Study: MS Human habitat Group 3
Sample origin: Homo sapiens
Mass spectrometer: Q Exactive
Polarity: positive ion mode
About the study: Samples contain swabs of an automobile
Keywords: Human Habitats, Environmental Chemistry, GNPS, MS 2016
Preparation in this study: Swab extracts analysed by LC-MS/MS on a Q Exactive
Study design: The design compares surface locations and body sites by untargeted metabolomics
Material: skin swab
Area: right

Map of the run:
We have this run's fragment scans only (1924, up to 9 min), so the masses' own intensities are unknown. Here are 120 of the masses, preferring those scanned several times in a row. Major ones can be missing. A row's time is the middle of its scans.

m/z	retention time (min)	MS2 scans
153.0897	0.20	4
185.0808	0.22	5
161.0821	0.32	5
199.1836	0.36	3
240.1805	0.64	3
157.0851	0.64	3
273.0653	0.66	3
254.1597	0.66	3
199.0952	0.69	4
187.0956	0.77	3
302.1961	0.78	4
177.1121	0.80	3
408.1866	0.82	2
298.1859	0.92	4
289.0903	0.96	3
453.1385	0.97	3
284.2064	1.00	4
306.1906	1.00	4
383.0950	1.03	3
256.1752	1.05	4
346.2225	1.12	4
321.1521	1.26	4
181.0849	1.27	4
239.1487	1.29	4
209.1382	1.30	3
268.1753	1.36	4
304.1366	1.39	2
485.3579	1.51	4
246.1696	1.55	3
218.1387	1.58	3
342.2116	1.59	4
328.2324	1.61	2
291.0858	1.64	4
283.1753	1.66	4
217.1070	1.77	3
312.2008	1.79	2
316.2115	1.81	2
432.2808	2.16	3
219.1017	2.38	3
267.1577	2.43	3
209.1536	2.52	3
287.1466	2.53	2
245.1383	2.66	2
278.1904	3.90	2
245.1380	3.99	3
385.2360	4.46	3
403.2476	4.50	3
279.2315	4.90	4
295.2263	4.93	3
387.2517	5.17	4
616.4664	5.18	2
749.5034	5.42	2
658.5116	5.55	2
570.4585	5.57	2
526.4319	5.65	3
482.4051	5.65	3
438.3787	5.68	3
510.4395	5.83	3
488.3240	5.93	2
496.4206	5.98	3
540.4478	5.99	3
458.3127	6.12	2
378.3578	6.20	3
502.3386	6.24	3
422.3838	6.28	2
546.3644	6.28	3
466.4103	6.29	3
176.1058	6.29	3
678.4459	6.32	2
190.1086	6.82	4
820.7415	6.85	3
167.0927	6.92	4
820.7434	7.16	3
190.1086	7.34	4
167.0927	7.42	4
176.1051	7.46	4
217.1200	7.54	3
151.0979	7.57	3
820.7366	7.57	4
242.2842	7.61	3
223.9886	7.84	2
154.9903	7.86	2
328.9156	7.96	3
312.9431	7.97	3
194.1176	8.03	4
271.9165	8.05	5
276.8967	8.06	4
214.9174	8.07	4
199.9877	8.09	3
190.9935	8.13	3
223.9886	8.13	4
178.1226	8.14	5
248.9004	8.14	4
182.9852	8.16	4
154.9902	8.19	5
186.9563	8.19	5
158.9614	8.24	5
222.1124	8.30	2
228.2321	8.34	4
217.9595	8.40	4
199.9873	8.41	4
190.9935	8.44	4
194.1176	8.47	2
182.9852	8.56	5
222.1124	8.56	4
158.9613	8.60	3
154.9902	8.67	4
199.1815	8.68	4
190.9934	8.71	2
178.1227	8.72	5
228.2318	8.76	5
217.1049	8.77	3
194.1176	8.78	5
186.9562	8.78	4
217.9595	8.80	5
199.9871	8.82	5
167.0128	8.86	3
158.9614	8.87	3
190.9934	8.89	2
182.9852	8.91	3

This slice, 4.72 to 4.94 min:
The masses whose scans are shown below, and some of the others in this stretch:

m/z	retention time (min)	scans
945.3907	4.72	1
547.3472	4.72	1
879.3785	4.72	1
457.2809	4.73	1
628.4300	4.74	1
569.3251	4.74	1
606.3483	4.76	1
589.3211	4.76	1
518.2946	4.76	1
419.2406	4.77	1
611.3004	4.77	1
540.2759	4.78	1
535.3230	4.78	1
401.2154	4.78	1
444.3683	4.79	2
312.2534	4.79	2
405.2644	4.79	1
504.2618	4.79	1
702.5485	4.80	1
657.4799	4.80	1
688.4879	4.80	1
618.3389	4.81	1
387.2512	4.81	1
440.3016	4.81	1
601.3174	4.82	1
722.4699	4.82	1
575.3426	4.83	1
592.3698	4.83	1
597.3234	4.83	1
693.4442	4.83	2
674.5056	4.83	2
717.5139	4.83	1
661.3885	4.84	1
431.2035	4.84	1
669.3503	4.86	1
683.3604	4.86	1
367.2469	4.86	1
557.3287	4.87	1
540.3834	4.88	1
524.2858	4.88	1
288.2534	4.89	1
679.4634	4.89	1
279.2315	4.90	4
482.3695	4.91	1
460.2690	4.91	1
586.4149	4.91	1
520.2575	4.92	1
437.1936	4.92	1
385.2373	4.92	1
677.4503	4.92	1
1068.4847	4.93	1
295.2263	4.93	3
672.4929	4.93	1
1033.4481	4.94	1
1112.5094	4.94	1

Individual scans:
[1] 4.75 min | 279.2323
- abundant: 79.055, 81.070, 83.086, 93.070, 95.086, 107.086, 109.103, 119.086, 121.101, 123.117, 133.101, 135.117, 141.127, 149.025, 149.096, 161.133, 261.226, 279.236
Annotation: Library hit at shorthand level: FA 18:3 | C18H30O2 | [M+H]+. Compound class: fatty acid.
Peak assignments:
  m/z 79.055 C6H7+
  m/z 81.070 C6H9+
  m/z 83.086 C6H11+
  m/z 93.070 C7H9+
  m/z 95.086 C7H11+
  m/z 107.086 C8H11+
  m/z 119.086 C9H11+
  m/z 121.101 C9H13+
  m/z 123.117 C9H15+
  m/z 135.117 C10H15+
  m/z 149.096 C10H13O+
  m/z 161.133 C12H17+

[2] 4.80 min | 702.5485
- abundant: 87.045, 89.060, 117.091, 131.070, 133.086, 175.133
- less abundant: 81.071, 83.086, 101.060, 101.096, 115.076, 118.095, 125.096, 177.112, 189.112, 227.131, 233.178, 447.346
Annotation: By mass alone: 117.091 C6H13O2+, 115.076 C6H11O2+, 101.096 C6H13O+, 101.060 C5H9O2+, 89.060 C4H9O2+, 87.045 C4H7O2+, 83.086 C6H11+, 81.071 C6H9+. Often a marker: 89.060 (polyethylene glycol unit); isomers are possible. Ranked ion formulas (unconfirmed): C39H76NO9+, score 0.21.

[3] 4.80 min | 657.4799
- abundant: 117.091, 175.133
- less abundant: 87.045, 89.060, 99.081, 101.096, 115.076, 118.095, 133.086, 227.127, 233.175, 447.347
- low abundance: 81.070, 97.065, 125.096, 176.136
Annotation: Likely PPG (11), CC(O)COC(C)COC(C)COC(C)COC(C)COC(C)COC(C)COC(C)COC(C)COC(C)COC(C)CO (C33H68O12, [M+H]+). Class: Organooxygen compounds. A better scan would help confirm this.
Possible structures for C33H68O12 [M+H]+ (probability):
  PPG (11), CC(O)COC(C)COC(C)COC(C)COC(C)COC(C)COC(C)COC(C)COC(C)COC(C)COC(C)CO: 0.77
  not listed: 0.23
Peak assignments:
  m/z 87.045 C4H7O2+
  m/z 89.060 C4H9O2+
  m/z 99.081 C6H11O+
  m/z 101.096 C6H13O+
  m/z 115.076 C6H11O2+
  m/z 117.091 C6H13O2+
  m/z 175.133 C9H19O3+
  m/z 227.127 C12H19O4+
  m/z 233.175 C12H25O4+

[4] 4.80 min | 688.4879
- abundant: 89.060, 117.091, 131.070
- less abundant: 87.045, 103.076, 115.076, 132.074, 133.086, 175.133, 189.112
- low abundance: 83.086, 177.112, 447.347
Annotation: Ion formula probably C33H70NO13+. A better scan would help confirm this.
Possible structures for C33H66O13 [M+NH4]+ (probability):
  CC(O)COC(C)COC(C)COC(C)COC(C)COC(C)COC(C)COC(C)COC(C)COC(C)COC(C)C(=O)O (in silico): 0.08
  CC(O)COC(C)COC(C)COC(C)COC(C)COC(C)COC(C)COC(C)COC(C)COC(C)COCCC(=O)O: 0.04
  not listed: 0.88
Peak assignments:
  m/z 87.045 C4H7O2+
  m/z 89.060 C4H9O2+
  m/z 103.076 C5H11O2+
  m/z 115.076 C6H11O2+
  m/z 117.091 C6H13O2+
  m/z 131.070 C6H11O3+
  m/z 175.133 C9H19O3+
  m/z 189.112 C9H17O4+

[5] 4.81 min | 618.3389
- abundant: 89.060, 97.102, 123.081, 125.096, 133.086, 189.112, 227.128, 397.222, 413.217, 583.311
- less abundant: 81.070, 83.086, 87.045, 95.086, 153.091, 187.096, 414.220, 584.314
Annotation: By mass alone: 97.102 C7H13+, 95.086 C7H11+, 89.060 C4H9O2+, 87.045 C4H7O2+, 83.086 C6H11+, 81.070 C6H9+. Often a marker: 89.060 (polyethylene glycol unit); isomers are possible.

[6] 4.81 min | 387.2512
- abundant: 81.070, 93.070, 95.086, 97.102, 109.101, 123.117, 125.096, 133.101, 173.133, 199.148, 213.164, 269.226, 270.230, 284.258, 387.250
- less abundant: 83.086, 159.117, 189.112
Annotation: Ion formula probably C24H35O4+.
Peak assignments:
  m/z 81.070 C6H9+
  m/z 83.086 C6H11+
  m/z 93.070 C7H9+
  m/z 95.086 C7H11+
  m/z 97.102 C7H13+
  m/z 109.101 C8H13+
  m/z 123.117 C9H15+
  m/z 125.096 C8H13O+
  m/z 159.117 C12H15+
  m/z 173.133 C13H17+
  m/z 189.112 C9H17O4+
  m/z 199.148 C15H19+
  m/z 213.164 C16H21+
  m/z 269.226 C20H29+
  m/z 387.250 precursor

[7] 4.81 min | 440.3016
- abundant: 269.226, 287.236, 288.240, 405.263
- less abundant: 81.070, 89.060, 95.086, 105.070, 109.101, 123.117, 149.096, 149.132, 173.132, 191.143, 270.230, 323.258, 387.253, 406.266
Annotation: Ion C24H42NO6+, likely [M+NH4]+ of C24H38O6; structure open. Class: Prenol lipids.
Peak assignments:
  m/z 81.070 C6H9+
  m/z 95.086 C7H11+
  m/z 105.070 C8H9+
  m/z 109.101 C8H13+
  m/z 123.117 C9H15+
  m/z 149.096 C10H13O+
  m/z 149.132 C11H17+
  m/z 173.132 C13H17+
  m/z 191.143 C13H19O+
  m/z 287.236 C20H31O+
  m/z 323.258 C20H35O3+
  m/z 387.253 C24H35O4+
  m/z 405.263 C24H37O5+

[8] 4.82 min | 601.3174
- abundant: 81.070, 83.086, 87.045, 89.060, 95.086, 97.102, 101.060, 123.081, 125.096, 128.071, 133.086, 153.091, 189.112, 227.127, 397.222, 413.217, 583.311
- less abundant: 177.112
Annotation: By mass alone: 101.060 C5H9O2+, 97.102 C7H13+, 95.086 C7H11+, 89.060 C4H9O2+, 87.045 C4H7O2+, 83.086 C6H11+, 81.070 C6H9+. Often a marker: 89.060 (polyethylene glycol unit); isomers are possible.

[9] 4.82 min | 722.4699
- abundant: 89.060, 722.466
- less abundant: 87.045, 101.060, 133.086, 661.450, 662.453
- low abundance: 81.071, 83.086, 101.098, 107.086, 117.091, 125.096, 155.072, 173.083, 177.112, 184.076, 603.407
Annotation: By mass alone: 125.096 C8H13O+, 107.086 C8H11+, 101.060 C5H9O2+, 89.060 C4H9O2+, 87.045 C4H7O2+, 83.086 C6H11+, 81.071 C6H9+. Often a marker: 89.060 (polyethylene glycol unit); isomers are possible.

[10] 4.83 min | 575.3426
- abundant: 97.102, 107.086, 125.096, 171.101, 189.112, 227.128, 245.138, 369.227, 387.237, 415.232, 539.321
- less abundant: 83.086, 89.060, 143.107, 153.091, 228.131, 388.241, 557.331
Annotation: Ion formula probably C29H51O11+.
Peak assignments:
  m/z 83.086 C6H11+
  m/z 89.060 C4H9O2+
  m/z 97.102 C7H13+
  m/z 107.086 C8H11+
  m/z 125.096 C8H13O+
  m/z 143.107 C8H15O2+
  m/z 153.091 C9H13O2+
  m/z 171.101 C9H15O3+
  m/z 189.112 C9H17O4+
  m/z 227.128 C12H19O4+
  m/z 245.138 C12H21O5+
  m/z 369.227 C20H33O6+
  m/z 387.237 C20H35O7+
  m/z 415.232 C21H35O8+
  m/z 539.321 C29H47O9+
  m/z 557.331 C29H49O10+

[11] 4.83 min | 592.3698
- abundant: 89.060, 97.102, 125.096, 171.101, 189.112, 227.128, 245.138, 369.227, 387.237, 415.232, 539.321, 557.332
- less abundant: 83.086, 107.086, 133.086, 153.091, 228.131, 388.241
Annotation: Ion C29H54NO11+, likely [M+NH4]+ of C29H50O11; structure open.
Peak assignments:
  m/z 83.086 C6H11+
  m/z 89.060 C4H9O2+
  m/z 97.102 C7H13+
  m/z 107.086 C8H11+
  m/z 125.096 C8H13O+
  m/z 153.091 C9H13O2+
  m/z 171.101 C9H15O3+
  m/z 189.112 C9H17O4+
  m/z 227.128 C12H19O4+
  m/z 245.138 C12H21O5+
  m/z 369.227 C20H33O6+
  m/z 387.237 C20H35O7+
  m/z 415.232 C21H35O8+
  m/z 539.321 C29H47O9+
  m/z 557.332 C29H49O10+

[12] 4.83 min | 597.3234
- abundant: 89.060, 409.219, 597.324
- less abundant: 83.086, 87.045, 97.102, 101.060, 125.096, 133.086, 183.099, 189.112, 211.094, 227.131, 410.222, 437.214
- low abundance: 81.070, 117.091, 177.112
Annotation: Elutes with scan 11, and together they fit one molecule, C29H50O11, as [M+NH4]+ there and [M+Na]+ here. So this ion is probably C29H50NaO11+.
Peak assignments:
  m/z 81.070 C6H9+
  m/z 83.086 C6H11+
  m/z 87.045 C4H7O2+
  m/z 89.060 C4H9O2+
  m/z 97.102 C7H13+
  m/z 101.060 C5H9O2+
  m/z 117.091 C6H13O2+
  m/z 125.096 C8H13O+
  m/z 183.099 C8H16NaO3+
  m/z 189.112 C9H17O4+
  m/z 211.094 C9H16NaO4+
  m/z 409.219 C20H34NaO7+
  m/z 437.214 C21H34NaO8+
  m/z 597.324 precursor

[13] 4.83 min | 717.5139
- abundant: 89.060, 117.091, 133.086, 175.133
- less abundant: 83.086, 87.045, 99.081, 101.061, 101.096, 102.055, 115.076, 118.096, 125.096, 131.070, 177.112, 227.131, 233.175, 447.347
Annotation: By mass alone: 117.091 C6H13O2+, 115.076 C6H11O2+, 102.055 C4H8NO2+, 101.096 C6H13O+, 99.081 C6H11O+, 89.060 C4H9O2+, 87.045 C4H7O2+, 83.086 C6H11+. Often a marker: 89.060 (polyethylene glycol unit); isomers are possible.

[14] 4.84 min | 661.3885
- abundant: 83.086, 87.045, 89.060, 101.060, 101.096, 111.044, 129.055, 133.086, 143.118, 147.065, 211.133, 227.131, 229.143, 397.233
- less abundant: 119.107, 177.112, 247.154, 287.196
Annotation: By mass alone: 119.107 C6H15O2+, 111.044 C6H7O2+, 101.096 C6H13O+, 101.060 C5H9O2+, 89.060 C4H9O2+, 87.045 C4H7O2+, 83.086 C6H11+. Often a marker: 89.060 (polyethylene glycol unit); isomers are possible.

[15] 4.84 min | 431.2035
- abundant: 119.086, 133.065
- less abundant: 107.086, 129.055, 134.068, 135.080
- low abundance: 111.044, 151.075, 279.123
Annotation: Ion formula probably C24H31O7+.
Peak assignments:
  m/z 107.086 C8H11+
  m/z 119.086 C9H11+
  m/z 129.055 C6H9O3+
  m/z 133.065 C9H9O+
  m/z 135.080 C9H11O+
  m/z 151.075 C9H11O2+

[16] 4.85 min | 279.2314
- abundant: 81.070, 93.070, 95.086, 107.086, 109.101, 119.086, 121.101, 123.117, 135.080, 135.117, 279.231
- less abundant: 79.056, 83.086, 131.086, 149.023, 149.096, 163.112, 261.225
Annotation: Ion formula C18H31O2+; adduct and structure open.
Peak assignments:
  m/z 81.070 C6H9+
  m/z 83.086 C6H11+
  m/z 93.070 C7H9+
  m/z 95.086 C7H11+
  m/z 107.086 C8H11+
  m/z 109.101 C8H13+
  m/z 119.086 C9H11+
  m/z 121.101 C9H13+
  m/z 123.117 C9H15+
  m/z 131.086 C10H11+
  m/z 135.080 C9H11O+
  m/z 135.117 C10H15+
  m/z 149.096 C10H13O+
  m/z 163.112 C11H15O+
  m/z 279.231 precursor

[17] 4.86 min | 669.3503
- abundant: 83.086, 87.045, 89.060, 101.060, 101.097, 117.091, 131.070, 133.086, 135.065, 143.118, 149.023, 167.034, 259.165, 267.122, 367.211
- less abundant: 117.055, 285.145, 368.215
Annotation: By mass alone: 117.091 C6H13O2+, 117.055 C5H9O3+, 101.097 C6H13O+, 101.060 C5H9O2+, 89.060 C4H9O2+, 87.045 C4H7O2+, 83.086 C6H11+. Often a marker: 89.060 (polyethylene glycol unit); isomers are possible.

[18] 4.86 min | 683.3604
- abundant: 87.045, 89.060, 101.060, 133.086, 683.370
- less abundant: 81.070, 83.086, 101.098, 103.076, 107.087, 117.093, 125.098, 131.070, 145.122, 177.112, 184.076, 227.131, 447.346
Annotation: By mass alone: 103.076 C5H11O2+, 101.060 C5H9O2+, 89.060 C4H9O2+, 87.045 C4H7O2+, 83.086 C6H11+, 81.070 C6H9+. Often a marker: 89.060 (polyethylene glycol unit); isomers are possible.

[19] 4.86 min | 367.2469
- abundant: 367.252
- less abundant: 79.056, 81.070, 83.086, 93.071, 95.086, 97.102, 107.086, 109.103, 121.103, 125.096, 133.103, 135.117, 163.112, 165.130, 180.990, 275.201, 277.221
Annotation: By mass alone: 135.117 C10H15+, 125.096 C8H13O+, 107.086 C8H11+, 97.102 C7H13+, 95.086 C7H11+, 83.086 C6H11+, 81.070 C6H9+.

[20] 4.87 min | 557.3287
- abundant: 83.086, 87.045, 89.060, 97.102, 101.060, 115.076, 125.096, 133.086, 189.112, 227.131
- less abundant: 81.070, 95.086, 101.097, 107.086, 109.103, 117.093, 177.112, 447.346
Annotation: Ion formula probably C29H49O10+. This ion alone may not settle the call.
Peak assignments:
  m/z 81.070 C6H9+
  m/z 83.086 C6H11+
  m/z 87.045 C4H7O2+
  m/z 89.060 C4H9O2+
  m/z 95.086 C7H11+
  m/z 97.102 C7H13+
  m/z 101.060 C5H9O2+
  m/z 101.097 C6H13O+
  m/z 107.086 C8H11+
  m/z 115.076 C6H11O2+
  m/z 125.096 C8H13O+
  m/z 189.112 C9H17O4+

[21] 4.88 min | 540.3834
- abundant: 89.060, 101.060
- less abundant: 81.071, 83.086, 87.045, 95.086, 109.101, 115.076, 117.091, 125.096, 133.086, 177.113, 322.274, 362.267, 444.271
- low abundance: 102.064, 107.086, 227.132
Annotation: By mass alone: 125.096 C8H13O+, 117.091 C6H13O2+, 115.076 C6H11O2+, 109.101 C8H13+, 101.060 C5H9O2+, 95.086 C7H11+, 89.060 C4H9O2+, 87.045 C4H7O2+, 83.086 C6H11+, 81.071 C6H9+. Often a marker: 89.060 (polyethylene glycol unit); isomers are possible.

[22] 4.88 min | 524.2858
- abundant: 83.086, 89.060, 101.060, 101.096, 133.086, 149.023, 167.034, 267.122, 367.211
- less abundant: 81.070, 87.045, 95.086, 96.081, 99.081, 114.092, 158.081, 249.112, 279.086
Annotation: The ion is best explained as C27H42NO9+.
Peak assignments:
  m/z 81.070 C6H9+
  m/z 83.086 C6H11+
  m/z 87.045 C4H7O2+
  m/z 89.060 C4H9O2+
  m/z 95.086 C7H11+
  m/z 96.081 C6H10N+
  m/z 99.081 C6H11O+
  m/z 101.060 C5H9O2+
  m/z 101.096 C6H13O+
  m/z 114.092 C6H12NO+
  m/z 149.023 C8H5O3+
  m/z 158.081 C7H12NO3+
  m/z 167.034 C8H7O4+
  m/z 249.112 C14H17O4+
  m/z 267.122 C14H19O5+
  m/z 279.086 C14H15O6+
  m/z 367.211 C20H31O6+

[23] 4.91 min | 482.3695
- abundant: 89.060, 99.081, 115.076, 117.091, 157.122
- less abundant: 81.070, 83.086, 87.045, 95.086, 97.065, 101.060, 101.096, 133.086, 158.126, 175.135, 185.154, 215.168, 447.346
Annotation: Ion C24H52NO8+, likely [M+NH4]+ of C24H48O8; structure open.
Peak assignments:
  m/z 81.070 C6H9+
  m/z 83.086 C6H11+
  m/z 87.045 C4H7O2+
  m/z 89.060 C4H9O2+
  m/z 95.086 C7H11+
  m/z 97.065 C6H9O+
  m/z 99.081 C6H11O+
  m/z 101.060 C5H9O2+
  m/z 101.096 C6H13O+
  m/z 115.076 C6H11O2+
  m/z 117.091 C6H13O2+
  m/z 157.122 C9H17O2+
  m/z 185.154 C11H21O2+

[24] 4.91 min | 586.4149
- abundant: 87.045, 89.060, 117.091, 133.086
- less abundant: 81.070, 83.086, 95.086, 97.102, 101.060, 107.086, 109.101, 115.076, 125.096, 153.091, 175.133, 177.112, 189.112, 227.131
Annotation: Ion formula probably C28H60NO11+.
Peak assignments:
  m/z 81.070 C6H9+
  m/z 83.086 C6H11+
  m/z 87.045 C4H7O2+
  m/z 89.060 C4H9O2+
  m/z 95.086 C7H11+
  m/z 97.102 C7H13+
  m/z 101.060 C5H9O2+
  m/z 107.086 C8H11+
  m/z 109.101 C8H13+
  m/z 115.076 C6H11O2+
  m/z 117.091 C6H13O2+
  m/z 125.096 C8H13O+
  m/z 153.091 C9H13O2+
  m/z 175.133 C9H19O3+
  m/z 189.112 C9H17O4+
  m/z 227.131 C15H17NO+•

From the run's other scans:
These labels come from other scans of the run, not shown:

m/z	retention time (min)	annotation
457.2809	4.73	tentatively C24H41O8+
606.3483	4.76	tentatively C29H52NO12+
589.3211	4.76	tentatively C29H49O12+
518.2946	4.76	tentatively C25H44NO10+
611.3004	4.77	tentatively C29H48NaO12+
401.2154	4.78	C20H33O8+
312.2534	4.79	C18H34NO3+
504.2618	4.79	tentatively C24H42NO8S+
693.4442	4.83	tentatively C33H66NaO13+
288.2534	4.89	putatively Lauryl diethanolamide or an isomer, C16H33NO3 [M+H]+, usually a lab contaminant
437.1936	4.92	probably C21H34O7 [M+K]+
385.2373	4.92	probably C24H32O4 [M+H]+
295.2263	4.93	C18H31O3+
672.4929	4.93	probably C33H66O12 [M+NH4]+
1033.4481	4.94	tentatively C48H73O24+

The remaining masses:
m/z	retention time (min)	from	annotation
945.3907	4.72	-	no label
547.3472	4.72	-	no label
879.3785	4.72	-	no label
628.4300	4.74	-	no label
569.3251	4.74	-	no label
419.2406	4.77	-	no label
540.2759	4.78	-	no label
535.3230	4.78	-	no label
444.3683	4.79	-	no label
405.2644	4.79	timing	probably [M+H-H2O]+ of the molecule that gives 440.3016 (C24H38O6)
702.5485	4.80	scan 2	no label
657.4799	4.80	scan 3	likely PPG (11), C33H68O12 [M+H]+, usually a lab contaminant
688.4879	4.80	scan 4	tentatively C33H70NO13+
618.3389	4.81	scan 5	no label
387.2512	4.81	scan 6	tentatively C24H35O4+
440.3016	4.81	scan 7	probably C24H38O6 [M+NH4]+
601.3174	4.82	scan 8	no label
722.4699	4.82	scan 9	no label
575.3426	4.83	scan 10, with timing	probably [M+H]+ of the molecule that gives 592.3698 (C29H50O11)
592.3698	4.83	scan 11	probably C29H50O11 [M+NH4]+
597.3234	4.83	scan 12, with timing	probably [M+Na]+ of the molecule that gives 592.3698 (C29H50O11)
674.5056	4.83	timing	probably [M+NH4]+ of the molecule that gives 657.4799 (likely PPG (11)), usually a lab contaminant
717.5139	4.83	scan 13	no label
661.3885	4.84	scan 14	no label
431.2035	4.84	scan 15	tentatively C24H31O7+
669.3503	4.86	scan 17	no label
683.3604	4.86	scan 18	no label
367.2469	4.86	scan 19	no label
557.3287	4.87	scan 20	tentatively C29H49O10+
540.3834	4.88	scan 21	no label
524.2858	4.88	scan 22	C27H42NO9+
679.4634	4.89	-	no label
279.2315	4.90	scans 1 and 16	putatively FA 18:3, C18H30O2 [M+H]+
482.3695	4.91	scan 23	probably C24H48O8 [M+NH4]+
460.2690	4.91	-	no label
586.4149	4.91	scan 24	tentatively C28H60NO11+
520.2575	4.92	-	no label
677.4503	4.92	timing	probably [M+Na]+ of the molecule that gives 672.4929 (C33H66O12)
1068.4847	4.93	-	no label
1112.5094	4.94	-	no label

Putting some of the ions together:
- At 4.80 min, 2 masses probably come from one molecule, likely PPG (11) (C33H68O12), usually a lab contaminant: 657.4799 [M+H]+ and 674.5056 [M+NH4]+.
- At 4.81 min, 2 masses probably come from one molecule, C24H38O6: 440.3016 [M+NH4]+ and 405.2644 [M+H-H2O]+.
- At 4.83 min, 3 masses probably come from one molecule, C29H50O11: 592.3698 [M+NH4]+, 575.3426 [M+H]+ and 597.3234 [M+Na]+.
- At 4.93 min, 2 masses probably come from one molecule, C33H66O12: 672.4929 [M+NH4]+ and 677.4503 [M+Na]+.